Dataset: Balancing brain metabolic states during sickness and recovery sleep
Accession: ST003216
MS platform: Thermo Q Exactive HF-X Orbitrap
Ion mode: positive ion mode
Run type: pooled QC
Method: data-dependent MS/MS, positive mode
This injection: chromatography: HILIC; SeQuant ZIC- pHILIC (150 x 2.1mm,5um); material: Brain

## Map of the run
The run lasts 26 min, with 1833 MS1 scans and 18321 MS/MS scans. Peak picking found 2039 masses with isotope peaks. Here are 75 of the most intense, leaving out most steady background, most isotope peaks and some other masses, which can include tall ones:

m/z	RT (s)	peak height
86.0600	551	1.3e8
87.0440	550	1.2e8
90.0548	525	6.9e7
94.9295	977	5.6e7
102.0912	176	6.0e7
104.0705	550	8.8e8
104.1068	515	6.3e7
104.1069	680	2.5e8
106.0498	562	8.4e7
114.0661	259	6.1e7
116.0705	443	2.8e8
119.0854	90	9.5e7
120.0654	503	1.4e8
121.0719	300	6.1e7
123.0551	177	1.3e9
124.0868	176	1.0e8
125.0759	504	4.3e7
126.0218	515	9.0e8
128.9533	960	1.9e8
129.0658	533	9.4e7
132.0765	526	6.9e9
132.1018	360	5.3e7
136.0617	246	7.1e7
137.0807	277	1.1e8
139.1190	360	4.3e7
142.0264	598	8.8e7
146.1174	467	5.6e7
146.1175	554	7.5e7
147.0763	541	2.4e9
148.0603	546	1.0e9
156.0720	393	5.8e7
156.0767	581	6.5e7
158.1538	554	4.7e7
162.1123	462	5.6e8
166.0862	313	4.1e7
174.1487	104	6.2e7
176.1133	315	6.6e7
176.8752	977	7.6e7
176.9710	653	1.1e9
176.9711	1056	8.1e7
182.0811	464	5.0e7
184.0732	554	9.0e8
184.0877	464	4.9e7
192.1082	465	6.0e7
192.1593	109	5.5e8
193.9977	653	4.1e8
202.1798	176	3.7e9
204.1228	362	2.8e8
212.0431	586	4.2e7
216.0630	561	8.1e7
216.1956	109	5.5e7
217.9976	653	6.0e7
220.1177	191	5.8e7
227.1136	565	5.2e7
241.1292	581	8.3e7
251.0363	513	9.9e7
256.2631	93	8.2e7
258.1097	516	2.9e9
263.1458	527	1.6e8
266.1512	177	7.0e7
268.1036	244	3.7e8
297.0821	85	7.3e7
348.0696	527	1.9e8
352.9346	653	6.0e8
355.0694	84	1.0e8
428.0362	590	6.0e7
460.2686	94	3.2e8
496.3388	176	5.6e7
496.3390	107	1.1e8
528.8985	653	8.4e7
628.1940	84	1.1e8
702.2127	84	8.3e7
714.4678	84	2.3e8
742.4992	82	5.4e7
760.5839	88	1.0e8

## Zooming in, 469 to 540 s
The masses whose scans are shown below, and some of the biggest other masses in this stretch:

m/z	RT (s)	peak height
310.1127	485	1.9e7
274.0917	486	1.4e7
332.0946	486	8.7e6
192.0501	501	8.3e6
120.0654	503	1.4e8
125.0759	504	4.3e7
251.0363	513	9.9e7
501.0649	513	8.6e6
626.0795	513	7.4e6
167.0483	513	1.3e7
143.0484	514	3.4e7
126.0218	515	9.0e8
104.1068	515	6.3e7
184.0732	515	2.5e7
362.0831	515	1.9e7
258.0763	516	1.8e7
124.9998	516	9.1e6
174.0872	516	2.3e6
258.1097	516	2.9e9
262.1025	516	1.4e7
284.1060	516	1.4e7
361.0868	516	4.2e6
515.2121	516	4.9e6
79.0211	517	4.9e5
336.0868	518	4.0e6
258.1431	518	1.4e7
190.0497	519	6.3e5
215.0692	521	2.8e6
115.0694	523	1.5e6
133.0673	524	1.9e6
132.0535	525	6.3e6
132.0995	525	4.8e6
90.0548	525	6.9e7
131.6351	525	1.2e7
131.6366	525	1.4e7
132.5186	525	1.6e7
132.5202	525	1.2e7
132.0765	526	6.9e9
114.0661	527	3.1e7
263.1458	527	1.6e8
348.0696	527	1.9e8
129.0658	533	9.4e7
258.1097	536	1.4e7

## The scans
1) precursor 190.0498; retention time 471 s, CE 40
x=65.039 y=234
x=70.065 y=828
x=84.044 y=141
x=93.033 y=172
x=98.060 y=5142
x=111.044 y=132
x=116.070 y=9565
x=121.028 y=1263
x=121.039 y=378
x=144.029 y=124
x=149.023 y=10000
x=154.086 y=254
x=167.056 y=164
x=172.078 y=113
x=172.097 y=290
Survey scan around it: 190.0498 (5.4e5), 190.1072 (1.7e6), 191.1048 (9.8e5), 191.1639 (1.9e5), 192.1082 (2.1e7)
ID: Tentative composition C10H8NO3+. The spectrum may be mixed.

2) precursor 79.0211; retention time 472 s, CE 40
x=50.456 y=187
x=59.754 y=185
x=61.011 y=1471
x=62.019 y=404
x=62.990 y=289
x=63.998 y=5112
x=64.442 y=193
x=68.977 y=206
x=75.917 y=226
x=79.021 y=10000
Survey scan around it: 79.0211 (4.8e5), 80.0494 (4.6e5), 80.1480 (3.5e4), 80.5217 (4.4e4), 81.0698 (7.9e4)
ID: [M+H]+ of C2H6OS; probably Dimethyl sulfoxide, C[S+](C)[O-] or a near isomer. Confidence 0.78.
Peak formulas, by exact mass:
- 79.021 C2H7OS+ (precursor)
- 62.990 CH3OS+
- 61.011 C2H5S+
Structure candidates for C2H6OS [M+H]+, most likely first:
- Dimethyl sulfoxide, C[S+](C)[O-] 39%
- none of these 61%

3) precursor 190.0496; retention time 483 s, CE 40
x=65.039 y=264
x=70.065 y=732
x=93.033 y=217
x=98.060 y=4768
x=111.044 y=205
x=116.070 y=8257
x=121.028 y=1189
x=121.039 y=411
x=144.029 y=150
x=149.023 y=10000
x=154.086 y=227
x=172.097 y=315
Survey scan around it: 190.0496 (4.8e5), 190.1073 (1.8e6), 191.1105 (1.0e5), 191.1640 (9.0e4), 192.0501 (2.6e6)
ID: Tentative composition C10H8NO3+. The spectrum may be mixed.

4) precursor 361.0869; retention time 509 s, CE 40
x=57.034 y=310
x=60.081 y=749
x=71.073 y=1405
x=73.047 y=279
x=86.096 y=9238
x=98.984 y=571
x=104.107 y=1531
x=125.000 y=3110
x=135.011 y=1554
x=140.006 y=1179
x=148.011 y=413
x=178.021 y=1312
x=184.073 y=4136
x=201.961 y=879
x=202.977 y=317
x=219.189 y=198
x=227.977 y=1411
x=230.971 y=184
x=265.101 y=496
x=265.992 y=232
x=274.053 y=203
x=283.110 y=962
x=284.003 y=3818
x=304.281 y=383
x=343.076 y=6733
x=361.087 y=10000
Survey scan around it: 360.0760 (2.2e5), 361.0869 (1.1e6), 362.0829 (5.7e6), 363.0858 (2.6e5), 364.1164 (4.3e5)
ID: Mass differences fit H2O to 343.076. Fragments with one fitting formula: 104.107 C5H14NO+, 86.096 C5H12N+, 60.081 C3H10N+. Often a marker: 104.107 (choline); isomers are possible. Formula: undetermined. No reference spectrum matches.

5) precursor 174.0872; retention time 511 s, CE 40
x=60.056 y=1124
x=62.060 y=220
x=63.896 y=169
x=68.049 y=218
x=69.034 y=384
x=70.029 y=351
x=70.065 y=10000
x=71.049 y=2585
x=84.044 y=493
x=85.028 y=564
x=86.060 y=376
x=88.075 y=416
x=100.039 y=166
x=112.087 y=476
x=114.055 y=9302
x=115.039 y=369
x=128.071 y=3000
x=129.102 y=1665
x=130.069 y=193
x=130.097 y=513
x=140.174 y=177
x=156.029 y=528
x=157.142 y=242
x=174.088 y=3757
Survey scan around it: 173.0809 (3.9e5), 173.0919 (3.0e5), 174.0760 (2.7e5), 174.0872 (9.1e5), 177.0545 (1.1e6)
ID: [M+H]+ of C6H11N3O3; best candidate, uncertain: 2-oxoarginine, N=C(N)NCCCC(=O)C(=O)O. Confidence 0.68. Likely class: Carboxylic acids and derivatives.
Peak formulas, by exact mass:
- 174.088 C6H12N3O3+ (precursor)
- 130.097 C5H12N3O+
- 114.055 C5H8NO2+
- 112.087 C5H10N3+
- 88.075 C4H10NO+
- 85.028 C4H5O2+
- 84.044 C4H6NO+
- 71.049 C4H7O+
- 70.065 C4H8N+
Structure candidates for C6H11N3O3 [M+H]+, most likely first:
- 2-oxoarginine, N=C(N)NCCCC(=O)C(=O)O 68%
- none of these 32%

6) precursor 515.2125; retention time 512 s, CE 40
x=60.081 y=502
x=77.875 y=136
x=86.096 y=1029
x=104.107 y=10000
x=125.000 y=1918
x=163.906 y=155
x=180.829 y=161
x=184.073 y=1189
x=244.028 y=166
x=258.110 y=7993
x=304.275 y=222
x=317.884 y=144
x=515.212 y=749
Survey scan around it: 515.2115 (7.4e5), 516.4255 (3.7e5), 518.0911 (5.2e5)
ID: Composition C16H41N2O12P2+; not identified further. Confidence 0.96. Likely class: Glycerophospholipids.
Peak formulas, by exact mass:
- 515.212 C16H41N2O12P2+ (precursor)
- 258.110 C8H21NO6P+
- 184.073 C5H15NO4P+
- 125.000 C2H6O4P+
- 104.107 C5H14NO+
- 86.096 C5H12N+
- 60.081 C3H10N+

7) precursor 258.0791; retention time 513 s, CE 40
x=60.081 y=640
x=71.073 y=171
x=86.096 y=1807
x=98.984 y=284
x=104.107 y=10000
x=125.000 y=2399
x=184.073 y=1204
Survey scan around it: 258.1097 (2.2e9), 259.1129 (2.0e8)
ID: Ranked ion formulas (unconfirmed): C11H16NO4S+, score 0.62. Assuming C11H16NO4S+: fragment formulas: 86.096 C5H12N+, 60.081 C3H10N+. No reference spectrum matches. The spectrum may be mixed.

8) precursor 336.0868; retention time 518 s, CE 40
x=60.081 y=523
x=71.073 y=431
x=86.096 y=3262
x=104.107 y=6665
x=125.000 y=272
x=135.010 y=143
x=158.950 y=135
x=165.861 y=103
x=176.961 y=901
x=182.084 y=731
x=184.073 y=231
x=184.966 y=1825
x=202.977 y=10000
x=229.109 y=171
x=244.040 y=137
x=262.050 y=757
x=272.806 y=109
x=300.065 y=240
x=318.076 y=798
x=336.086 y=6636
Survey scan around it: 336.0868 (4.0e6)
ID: Fragments with one fitting formula: 104.107 C5H14NO+, 86.096 C5H12N+, 60.081 C3H10N+. Often a marker: 104.107 (choline); isomers are possible. Ranked ion formulas (unconfirmed): C11H20N3O5P2+, score 0.19; C14H19NNaO5S+, score 0.11. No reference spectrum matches.

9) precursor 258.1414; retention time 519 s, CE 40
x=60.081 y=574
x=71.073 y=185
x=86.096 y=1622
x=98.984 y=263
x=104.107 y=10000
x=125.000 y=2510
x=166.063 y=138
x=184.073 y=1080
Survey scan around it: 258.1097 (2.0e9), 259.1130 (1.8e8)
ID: Fragments with one fitting formula: 104.107 C5H14NO+, 86.096 C5H12N+, 60.081 C3H10N+. Often a marker: 104.107 (choline); isomers are possible. Formula: undetermined. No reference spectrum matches. The spectrum may be mixed.

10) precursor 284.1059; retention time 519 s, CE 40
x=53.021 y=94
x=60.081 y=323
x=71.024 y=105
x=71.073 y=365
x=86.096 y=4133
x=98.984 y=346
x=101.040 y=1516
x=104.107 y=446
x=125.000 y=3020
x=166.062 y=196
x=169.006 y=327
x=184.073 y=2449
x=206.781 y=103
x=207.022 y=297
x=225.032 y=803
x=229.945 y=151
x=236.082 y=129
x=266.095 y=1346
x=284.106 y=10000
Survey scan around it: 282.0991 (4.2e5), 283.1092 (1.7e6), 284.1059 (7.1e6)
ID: Mass differences fit H2O to 266.095, C3H9N to 225.032. Fragments with one fitting formula: 104.107 C5H14NO+, 86.096 C5H12N+, 60.081 C3H10N+. Formula: undetermined. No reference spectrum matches.

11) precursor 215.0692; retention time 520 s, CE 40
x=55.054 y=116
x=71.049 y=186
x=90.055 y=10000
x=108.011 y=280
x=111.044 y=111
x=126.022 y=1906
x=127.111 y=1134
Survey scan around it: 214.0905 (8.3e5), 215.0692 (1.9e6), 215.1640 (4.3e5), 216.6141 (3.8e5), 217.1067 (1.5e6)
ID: Tentative composition C5H15N2O5S+. Confidence 0.62.
Peak formulas, by exact mass:
- 126.022 C2H8NO3S+
- 90.055 C3H8NO2+

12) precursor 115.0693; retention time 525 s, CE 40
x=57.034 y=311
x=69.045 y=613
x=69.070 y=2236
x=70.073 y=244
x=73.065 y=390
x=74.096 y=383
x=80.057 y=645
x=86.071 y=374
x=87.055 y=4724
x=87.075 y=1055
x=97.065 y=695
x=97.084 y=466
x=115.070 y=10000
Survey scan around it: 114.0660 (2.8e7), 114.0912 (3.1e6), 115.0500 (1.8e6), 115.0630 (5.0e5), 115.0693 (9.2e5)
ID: C4H8N3O+; most likely C4H7N3O as [M+H]+. No structure assigned. What was isolated is the M+1 isotope of that ion. Confidence 0.71. The spectrum may be mixed.

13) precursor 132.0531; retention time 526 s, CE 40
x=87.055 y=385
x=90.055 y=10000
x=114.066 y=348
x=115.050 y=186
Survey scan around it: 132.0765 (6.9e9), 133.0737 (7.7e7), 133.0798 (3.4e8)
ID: Composition C5H7N3Na+; not identified further. Another ion of the same compound would help confirm this. Much of the strong signal is not assigned to this ion. The spectrum may be mixed.

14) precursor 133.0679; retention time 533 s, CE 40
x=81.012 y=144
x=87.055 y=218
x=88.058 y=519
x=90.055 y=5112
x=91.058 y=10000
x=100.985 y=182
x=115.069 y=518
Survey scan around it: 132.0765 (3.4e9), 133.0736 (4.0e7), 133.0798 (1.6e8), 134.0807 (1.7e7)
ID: Mass differences fit C2H2O to 91.058. Formula: undetermined. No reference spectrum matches. The spectrum may be mixed.

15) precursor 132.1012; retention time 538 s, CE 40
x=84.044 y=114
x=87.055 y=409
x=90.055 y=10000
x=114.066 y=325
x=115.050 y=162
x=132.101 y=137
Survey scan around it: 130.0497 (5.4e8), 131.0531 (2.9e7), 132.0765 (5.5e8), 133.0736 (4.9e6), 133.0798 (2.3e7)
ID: Mass differences fit C3H6 to 90.055. Fragments with one fitting formula: 90.055 C3H8NO2+. Formula: undetermined. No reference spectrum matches. The spectrum may be mixed.

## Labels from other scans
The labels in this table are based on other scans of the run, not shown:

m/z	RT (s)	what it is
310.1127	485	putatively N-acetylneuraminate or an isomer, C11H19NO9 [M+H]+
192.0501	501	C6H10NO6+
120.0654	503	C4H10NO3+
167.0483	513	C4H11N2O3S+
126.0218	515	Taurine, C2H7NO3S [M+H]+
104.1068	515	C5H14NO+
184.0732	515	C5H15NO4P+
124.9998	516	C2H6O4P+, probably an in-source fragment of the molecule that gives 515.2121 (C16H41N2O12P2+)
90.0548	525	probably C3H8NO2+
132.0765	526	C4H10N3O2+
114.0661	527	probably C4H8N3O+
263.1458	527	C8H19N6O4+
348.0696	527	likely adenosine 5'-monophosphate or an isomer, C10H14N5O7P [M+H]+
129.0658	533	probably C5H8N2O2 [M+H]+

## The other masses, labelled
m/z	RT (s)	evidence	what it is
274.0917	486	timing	probably [M+H-2H2O]+ of the molecule that gives 310.1127 (putatively N-acetylneuraminate or an isomer)
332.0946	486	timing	probably [M+Na]+ of the molecule that gives 310.1127 (putatively N-acetylneuraminate or an isomer)
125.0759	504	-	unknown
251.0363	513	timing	probably [2M+H]+ of the molecule that gives 126.0218 (Taurine)
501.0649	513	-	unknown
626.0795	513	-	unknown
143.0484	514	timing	probably [M+NH4]+ of the molecule that gives 126.0218 (Taurine)
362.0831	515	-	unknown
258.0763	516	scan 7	unknown
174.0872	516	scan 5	tentatively 2-oxoarginine, C6H11N3O3 [M+H]+
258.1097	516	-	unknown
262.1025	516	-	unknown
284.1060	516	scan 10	unknown
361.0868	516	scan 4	unknown
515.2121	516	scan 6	C16H41N2O12P2+
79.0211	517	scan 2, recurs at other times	likely Dimethyl sulfoxide or an isomer, C2H6OS [M+H]+, usually a lab contaminant (perhaps background, or a peak's tail)
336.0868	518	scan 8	unknown
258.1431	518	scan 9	unknown
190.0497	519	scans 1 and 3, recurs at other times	tentatively C10H8NO3+ (the spectrum may be mixed) (perhaps background, or a peak's tail)
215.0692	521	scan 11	tentatively C5H15N2O5S+
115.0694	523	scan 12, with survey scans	probably an isotope peak of 114.0661
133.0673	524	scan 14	unknown
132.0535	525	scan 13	probably C5H7N3Na+ (the spectrum may be mixed)
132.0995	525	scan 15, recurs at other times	unknown (perhaps background, or a peak's tail)
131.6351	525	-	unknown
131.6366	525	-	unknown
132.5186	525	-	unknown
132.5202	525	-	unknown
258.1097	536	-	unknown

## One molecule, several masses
- At 485 s, 3 masses probably come from one molecule, putatively N-acetylneuraminate or an isomer (C11H19NO9): 310.1127 [M+H]+, 332.0946 [M+Na]+ and 274.0917 [M+H-2H2O]+.
- At 515 s, 3 masses probably come from one molecule, Taurine (C2H7NO3S): 126.0218 [M+H]+, 143.0484 [M+NH4]+ and 251.0363 [2M+H]+.